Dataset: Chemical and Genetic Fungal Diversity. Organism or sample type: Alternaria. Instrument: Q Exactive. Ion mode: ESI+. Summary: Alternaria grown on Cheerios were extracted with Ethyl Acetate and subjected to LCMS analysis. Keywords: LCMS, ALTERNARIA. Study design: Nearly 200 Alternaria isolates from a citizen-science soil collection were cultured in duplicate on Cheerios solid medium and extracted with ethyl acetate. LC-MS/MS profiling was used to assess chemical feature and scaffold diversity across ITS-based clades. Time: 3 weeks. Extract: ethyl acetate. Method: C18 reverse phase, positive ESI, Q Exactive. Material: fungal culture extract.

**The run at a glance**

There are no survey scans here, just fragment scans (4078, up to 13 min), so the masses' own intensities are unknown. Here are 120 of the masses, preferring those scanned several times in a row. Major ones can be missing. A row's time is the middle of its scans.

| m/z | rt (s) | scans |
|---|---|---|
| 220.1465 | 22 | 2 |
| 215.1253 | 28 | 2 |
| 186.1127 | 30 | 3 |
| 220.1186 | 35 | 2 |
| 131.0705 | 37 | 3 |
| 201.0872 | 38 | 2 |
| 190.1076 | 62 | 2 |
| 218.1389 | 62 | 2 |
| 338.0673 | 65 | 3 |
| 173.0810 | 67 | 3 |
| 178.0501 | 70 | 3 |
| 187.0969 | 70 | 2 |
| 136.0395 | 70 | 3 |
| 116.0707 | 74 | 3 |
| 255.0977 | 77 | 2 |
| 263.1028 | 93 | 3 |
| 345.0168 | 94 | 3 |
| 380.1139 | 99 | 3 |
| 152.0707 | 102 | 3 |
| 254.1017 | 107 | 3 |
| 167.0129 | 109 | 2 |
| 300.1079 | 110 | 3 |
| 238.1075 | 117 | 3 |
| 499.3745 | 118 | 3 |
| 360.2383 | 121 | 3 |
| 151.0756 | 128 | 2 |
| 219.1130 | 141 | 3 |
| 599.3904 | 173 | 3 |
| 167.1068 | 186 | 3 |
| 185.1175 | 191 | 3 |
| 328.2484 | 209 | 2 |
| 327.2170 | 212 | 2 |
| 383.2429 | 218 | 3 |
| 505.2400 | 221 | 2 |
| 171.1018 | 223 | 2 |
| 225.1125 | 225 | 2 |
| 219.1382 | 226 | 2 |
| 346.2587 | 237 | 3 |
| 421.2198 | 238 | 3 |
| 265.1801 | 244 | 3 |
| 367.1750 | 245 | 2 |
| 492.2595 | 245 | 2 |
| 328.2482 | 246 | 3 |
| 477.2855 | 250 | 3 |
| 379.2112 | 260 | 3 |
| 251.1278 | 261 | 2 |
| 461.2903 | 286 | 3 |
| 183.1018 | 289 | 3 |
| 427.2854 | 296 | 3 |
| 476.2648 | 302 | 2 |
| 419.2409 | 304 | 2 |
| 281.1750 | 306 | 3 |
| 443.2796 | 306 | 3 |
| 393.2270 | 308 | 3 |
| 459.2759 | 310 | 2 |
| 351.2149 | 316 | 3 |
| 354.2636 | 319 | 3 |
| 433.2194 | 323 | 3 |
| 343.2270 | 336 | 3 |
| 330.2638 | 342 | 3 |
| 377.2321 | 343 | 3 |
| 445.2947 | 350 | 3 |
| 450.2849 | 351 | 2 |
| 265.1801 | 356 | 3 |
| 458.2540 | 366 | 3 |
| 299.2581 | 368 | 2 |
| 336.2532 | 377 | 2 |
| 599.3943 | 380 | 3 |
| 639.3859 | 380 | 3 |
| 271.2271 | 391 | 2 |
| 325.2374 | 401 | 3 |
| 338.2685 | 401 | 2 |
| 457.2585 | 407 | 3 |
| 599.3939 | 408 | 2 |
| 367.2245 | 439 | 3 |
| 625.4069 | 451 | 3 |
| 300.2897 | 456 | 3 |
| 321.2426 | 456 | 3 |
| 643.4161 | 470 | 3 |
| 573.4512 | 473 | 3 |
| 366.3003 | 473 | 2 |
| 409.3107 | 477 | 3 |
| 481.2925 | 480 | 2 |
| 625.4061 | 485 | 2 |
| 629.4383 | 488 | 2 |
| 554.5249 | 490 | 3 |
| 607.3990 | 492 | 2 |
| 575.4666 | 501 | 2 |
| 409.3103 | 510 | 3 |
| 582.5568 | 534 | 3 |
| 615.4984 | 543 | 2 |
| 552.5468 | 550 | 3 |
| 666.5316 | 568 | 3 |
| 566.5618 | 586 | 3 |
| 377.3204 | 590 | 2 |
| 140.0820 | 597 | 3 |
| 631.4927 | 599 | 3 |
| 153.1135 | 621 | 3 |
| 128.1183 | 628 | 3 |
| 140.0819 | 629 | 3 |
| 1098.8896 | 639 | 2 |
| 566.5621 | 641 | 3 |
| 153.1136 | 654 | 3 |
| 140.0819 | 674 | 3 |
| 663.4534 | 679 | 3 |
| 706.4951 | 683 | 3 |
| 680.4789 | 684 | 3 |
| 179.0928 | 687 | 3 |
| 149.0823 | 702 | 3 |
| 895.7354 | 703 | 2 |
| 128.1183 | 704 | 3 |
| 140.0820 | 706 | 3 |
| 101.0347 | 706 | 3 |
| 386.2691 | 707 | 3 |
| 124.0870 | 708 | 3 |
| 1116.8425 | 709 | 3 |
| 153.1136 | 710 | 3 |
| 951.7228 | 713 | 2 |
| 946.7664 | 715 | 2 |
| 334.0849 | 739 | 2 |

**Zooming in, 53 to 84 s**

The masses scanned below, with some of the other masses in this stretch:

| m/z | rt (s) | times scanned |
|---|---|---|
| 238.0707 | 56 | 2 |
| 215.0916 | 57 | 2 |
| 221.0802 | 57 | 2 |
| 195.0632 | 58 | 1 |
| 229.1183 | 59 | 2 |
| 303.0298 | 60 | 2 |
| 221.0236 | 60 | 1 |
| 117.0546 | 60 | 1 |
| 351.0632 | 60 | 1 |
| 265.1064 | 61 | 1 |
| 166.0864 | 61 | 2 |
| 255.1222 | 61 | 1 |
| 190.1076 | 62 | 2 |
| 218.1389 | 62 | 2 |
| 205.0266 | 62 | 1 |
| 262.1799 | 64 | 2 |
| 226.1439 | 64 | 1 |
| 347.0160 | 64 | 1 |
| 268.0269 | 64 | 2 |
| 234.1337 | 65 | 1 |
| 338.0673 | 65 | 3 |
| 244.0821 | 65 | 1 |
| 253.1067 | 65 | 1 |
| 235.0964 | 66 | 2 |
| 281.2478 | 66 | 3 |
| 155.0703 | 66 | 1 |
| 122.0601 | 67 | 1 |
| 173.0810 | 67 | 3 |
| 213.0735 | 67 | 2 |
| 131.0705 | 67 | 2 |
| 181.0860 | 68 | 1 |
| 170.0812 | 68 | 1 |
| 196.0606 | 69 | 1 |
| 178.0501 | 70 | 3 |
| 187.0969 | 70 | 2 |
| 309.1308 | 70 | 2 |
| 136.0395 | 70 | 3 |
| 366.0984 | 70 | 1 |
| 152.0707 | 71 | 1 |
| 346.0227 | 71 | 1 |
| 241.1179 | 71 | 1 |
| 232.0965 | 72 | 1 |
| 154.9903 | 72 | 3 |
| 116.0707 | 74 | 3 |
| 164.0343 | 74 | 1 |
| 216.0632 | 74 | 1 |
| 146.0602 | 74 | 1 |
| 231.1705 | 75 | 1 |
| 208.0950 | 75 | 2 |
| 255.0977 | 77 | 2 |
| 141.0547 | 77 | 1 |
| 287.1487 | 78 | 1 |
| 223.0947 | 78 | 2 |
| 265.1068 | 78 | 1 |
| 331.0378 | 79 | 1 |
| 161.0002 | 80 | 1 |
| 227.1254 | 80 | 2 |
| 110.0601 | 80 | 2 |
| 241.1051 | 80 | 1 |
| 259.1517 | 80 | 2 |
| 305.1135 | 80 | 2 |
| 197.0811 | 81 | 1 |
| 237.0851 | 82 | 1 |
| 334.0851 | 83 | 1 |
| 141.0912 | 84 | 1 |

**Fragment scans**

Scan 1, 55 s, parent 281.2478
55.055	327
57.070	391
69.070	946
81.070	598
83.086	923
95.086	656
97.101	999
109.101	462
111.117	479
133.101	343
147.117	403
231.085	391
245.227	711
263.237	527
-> [M+H]+ of FA 18:2, C18H32O2; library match, given at the level the spectrum supports.

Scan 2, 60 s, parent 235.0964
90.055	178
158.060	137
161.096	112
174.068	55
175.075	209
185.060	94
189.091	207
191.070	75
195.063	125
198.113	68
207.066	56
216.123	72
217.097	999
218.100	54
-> Neutral losses: CH2O2 to 189.091, C2H4O2 to 175.075, C2H2O3 to 161.096. The ion is C13H15O4+. A better scan would help confirm this. Much of the strong signal is not assigned to this ion.

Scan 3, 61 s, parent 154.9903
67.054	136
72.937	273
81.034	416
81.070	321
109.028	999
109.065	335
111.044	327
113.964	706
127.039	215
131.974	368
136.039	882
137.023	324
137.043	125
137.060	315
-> Probably not a sample metabolite as such: iron adduct ion, FeC4H7N2O+.

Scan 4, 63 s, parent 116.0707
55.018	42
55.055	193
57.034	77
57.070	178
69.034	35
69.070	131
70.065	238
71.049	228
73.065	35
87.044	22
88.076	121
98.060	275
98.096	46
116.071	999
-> The ion is C5H10NO2+.

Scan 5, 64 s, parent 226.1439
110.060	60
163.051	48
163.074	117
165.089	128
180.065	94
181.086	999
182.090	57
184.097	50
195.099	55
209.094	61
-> Neutral losses: C2H7N to 181.086. Assigned ions: 184.097 C9H14NO3+, 181.086 C10H13O3+, 110.060 C6H8NO+. Tentative composition C12H20NO3+.

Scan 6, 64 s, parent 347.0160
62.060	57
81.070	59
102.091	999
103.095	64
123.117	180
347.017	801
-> By mass alone: 123.117 C9H15+, 102.091 C5H12NO+, 81.070 C6H9+, 62.060 C2H8NO+. Formula candidates: C13H17BrClN2O2+ 0.09.

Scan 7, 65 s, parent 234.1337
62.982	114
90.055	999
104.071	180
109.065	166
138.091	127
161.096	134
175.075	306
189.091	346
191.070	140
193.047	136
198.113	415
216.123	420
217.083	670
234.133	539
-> Likely formula C10H19NO5 ([M+H]+, ion C10H20NO5+).
Structure candidates for C10H19NO5 [M+H]+, most likely first:
  12% CC(O)C(C)(C)C(O)C(=O)NCCC(=O)O
  88% something else

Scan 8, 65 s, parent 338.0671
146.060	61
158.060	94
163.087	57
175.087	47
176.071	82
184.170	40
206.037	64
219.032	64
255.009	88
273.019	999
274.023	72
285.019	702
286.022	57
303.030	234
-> Neutral losses: H2O + NH3 to 303.030. Assigned product ions: 285.019 C12H11Cl2N2O2+, 273.019 C11H11Cl2N2O2+. Likely formula C12H14Cl2N2O4 ([M+NH4]+, ion C12H18Cl2N3O4+).
Structure candidates for C12H14Cl2N2O4 [M+NH4]+, most likely first:
  18% NC(=O)c1ccc(C(O)C(CO)NC(=O)C(Cl)Cl)cc1
  12% O=CNc1ccc(C(O)C(CO)NC(=O)C(Cl)Cl)cc1 (in silico)
  70% something else

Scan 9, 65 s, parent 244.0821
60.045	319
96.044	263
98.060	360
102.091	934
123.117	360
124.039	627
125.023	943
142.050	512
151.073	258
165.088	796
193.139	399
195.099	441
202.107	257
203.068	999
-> Tentative composition C10H14NO6+.

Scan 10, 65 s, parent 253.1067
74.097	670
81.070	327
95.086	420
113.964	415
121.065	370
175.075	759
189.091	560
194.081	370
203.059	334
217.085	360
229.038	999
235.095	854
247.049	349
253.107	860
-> Neutral losses: H2O to 235.095, 2 H2O to 217.085, CH2O2 + H2O to 189.091, C5H8O4 to 121.065. By mass alone: 121.065 C8H9O+, 95.086 C7H11+, 81.070 C6H9+, 74.097 C4H12N+.

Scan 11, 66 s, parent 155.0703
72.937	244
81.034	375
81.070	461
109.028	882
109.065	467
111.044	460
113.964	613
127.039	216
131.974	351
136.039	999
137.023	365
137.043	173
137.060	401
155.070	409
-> Neutral losses: H2O to 137.060, CH2O2 to 109.065, C2H6O to 109.028, C2H2O3 to 81.070. Tentative composition C8H11O3+.

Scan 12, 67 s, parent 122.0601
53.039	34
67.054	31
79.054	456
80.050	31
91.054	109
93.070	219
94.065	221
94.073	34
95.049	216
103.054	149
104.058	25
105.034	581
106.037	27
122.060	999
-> The ion is C7H8NO+.

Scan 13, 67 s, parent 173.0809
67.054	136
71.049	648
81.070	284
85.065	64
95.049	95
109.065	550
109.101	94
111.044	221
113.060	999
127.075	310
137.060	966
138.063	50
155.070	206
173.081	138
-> Assigned ions: 137.060 C8H9O2+, 113.060 C6H9O2+, 71.049 C4H7O+. The ion is C8H13O4+.

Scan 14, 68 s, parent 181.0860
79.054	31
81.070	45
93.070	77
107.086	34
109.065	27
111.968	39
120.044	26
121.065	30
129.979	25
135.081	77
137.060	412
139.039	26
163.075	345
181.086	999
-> The ion is C10H13O3+.

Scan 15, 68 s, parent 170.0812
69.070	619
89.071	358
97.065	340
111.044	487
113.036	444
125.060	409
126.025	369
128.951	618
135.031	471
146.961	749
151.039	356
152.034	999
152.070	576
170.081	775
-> Neutral losses: H2O to 152.070, CH3NO to 125.060. Assigned ions: 152.070 C8H10NO2+, 125.060 C7H9O2+, 111.044 C6H7O2+, 69.070 C5H9+. The ion is C8H12NO3+.

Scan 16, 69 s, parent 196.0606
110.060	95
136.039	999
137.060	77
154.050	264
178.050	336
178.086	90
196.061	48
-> Likely formula C9H9NO4 ([M+H]+, ion C9H10NO4+).

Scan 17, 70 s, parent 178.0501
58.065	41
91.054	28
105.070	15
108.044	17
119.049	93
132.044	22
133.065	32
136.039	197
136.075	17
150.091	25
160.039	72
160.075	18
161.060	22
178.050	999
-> Neutral losses: H2O to 160.039, C2H2O to 136.039, CH2O2 to 132.044. Peaks explained: 160.039 C9H6NO2+, 136.039 C7H6NO2+, 119.049 C8H7O+, 91.054 C7H7+. Likely formula C9H7NO3 ([M+H]+, ion C9H8NO3+).
Structure candidates for C9H7NO3 [M+H]+, most likely first:
  12% 4,6-dihydroxy-1H-quinolin-2-one, O=c1cc(O)c2cc(O)ccc2[nH]1
  88% something else

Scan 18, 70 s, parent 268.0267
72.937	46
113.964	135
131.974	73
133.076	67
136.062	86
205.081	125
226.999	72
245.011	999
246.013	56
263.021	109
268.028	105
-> Probably not a sample metabolite as such: iron adduct ion, FeC10H14NO4+.

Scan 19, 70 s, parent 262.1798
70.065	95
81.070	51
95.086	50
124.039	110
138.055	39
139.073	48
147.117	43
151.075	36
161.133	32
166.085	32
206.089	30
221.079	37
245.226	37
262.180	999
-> Tentative composition C16H24NO2+. A better scan would help confirm this.

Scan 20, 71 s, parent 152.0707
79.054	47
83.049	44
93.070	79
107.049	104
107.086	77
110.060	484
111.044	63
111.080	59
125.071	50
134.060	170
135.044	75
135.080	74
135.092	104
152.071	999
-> Assigned ions: 134.060 C8H8NO+, 110.060 C6H8NO+, 107.049 C7H7O+, 93.070 C7H9+. The ion is C8H10NO2+.

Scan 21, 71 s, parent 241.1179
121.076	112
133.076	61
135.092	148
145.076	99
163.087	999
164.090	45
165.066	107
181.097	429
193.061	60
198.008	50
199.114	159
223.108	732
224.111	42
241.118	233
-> Assigned product ions: 223.108 C11H15N2O3+, 181.097 C9H13N2O2+, 165.066 C8H9N2O2+, 163.087 C9H11N2O+, 135.092 C8H11N2+, 121.076 C7H9N2+. Likely formula C11H16N2O4 ([M+H]+, ion C11H17N2O4+).

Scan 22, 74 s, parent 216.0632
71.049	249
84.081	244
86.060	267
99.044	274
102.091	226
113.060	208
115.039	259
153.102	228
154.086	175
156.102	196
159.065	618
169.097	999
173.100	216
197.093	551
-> Tentative composition C10H11NNaO3+. This ion alone may not settle the call. Much of the strong signal is not assigned to this ion.

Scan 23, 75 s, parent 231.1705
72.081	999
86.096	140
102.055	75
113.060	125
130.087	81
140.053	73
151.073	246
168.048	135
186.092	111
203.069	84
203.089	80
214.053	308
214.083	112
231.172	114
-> Fragments: 130.087 C6H12NO2+, 113.060 C6H9O2+, 86.096 C5H12N+, 72.081 C4H10N+. Tentatively H-Ile-Val-OH, CCC(C)C(N)C(=O)NC(C(=O)O)C(C)C or a related isomer (C11H22N2O3, [M+H]+). Likely class: Carboxylic acids and derivatives.

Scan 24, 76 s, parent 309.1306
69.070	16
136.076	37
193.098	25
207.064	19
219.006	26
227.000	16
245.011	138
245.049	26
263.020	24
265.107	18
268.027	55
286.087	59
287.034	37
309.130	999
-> Tentative composition C14H22NaO6+. A better scan would help confirm this.

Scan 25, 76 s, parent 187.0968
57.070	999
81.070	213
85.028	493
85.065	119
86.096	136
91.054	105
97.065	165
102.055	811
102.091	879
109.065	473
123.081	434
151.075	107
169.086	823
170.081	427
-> Neutral losses: H2O to 169.086, 2 H2O to 151.075, CH2O2 + H2O to 123.081. By mass alone: 123.081 C8H11O+, 109.065 C7H9O+, 85.028 C4H5O2+, 81.070 C6H9+, 57.070 C4H9+.

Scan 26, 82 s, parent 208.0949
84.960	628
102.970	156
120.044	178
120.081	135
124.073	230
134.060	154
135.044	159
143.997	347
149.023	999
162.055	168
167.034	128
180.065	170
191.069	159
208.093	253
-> Neutral losses: NH3 to 191.069. Tentative composition C9H15NNaO3+. This ion alone may not settle the call. Much of the strong signal is not assigned to this ion.

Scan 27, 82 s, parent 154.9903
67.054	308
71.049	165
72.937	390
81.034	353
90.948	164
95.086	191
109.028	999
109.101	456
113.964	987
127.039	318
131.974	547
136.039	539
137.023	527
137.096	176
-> Probably not a sample metabolite as such: iron adduct ion, FeC4H7N2O+.

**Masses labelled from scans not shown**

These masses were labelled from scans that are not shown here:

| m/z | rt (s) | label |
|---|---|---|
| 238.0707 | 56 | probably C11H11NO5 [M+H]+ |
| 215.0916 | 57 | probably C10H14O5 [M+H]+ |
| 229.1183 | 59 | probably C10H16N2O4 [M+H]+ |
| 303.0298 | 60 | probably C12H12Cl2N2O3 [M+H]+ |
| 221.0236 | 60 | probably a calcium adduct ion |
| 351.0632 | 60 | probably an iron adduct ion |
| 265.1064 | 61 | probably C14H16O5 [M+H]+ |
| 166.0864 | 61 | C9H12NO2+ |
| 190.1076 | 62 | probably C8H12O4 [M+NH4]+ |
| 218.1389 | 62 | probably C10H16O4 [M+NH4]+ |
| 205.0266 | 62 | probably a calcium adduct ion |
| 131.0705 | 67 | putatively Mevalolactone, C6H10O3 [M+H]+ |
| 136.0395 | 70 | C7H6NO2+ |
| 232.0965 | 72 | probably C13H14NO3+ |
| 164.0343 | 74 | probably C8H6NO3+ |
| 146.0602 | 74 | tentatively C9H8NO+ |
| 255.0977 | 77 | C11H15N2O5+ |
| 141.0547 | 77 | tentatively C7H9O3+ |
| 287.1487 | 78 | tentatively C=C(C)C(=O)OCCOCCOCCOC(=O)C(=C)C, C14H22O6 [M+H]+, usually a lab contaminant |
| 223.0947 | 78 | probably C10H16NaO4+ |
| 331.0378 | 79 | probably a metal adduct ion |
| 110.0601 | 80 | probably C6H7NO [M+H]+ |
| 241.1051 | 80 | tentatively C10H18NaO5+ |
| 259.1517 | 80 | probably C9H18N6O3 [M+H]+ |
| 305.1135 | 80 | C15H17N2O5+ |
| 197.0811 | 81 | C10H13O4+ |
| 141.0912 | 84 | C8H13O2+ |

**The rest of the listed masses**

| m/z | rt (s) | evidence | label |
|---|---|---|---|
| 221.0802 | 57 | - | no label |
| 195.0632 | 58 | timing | probably [M+Na]+ of the molecule that gives 190.1076 (C8H12O4) |
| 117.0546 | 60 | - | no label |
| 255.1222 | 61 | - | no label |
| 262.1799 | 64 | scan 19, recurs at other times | tentatively C16H24NO2+ (perhaps background, or a peak's tail) |
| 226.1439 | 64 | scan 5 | tentatively C12H20NO3+ |
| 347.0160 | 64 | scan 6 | no label |
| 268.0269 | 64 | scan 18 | probably an iron adduct ion |
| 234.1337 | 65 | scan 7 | probably C10H19NO5 [M+H]+ |
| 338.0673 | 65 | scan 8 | probably C12H14Cl2N2O4 [M+NH4]+ |
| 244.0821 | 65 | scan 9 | tentatively C10H14NO6+ |
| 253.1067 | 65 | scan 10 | no label |
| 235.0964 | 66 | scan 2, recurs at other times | probably C13H15O4+ (the spectrum may be mixed) (perhaps background, or a peak's tail) |
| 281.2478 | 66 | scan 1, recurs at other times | putatively FA 18:2, C18H32O2 [M+H]+ (perhaps background, or a peak's tail) |
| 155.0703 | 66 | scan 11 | tentatively C8H11O3+ |
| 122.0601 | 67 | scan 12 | C7H8NO+ |
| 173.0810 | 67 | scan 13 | C8H13O4+ |
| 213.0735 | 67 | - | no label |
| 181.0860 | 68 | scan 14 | C10H13O3+ |
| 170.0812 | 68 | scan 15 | probably C8H12NO3+ |
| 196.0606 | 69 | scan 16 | probably C9H9NO4 [M+H]+ |
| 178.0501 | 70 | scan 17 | probably C9H7NO3 [M+H]+ |
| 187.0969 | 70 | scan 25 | no label |
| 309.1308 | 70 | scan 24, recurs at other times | tentatively C14H22NaO6+ (perhaps background, or a peak's tail) |
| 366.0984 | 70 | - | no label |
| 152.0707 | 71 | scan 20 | C8H10NO2+ |
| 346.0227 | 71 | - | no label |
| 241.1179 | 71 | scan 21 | probably C11H16N2O4 [M+H]+ |
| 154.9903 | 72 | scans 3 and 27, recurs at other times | probably an iron adduct ion (perhaps background, or a peak's tail) |
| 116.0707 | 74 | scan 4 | C5H10NO2+ |
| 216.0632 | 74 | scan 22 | tentatively C10H11NNaO3+ (the spectrum may be mixed) |
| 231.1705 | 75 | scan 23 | tentatively H-Ile-Val-OH or an isomer, C11H22N2O3 [M+H]+ |
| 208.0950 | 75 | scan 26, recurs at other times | tentatively C9H15NNaO3+ (the spectrum may be mixed) (perhaps background, or a peak's tail) |
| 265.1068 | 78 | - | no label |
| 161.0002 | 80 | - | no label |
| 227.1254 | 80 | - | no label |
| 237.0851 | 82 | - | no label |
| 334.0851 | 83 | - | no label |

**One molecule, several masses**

- At 62 s, 2 masses probably come from one molecule, C8H12O4: 190.1076 [M+NH4]+ and 195.0632 [M+Na]+.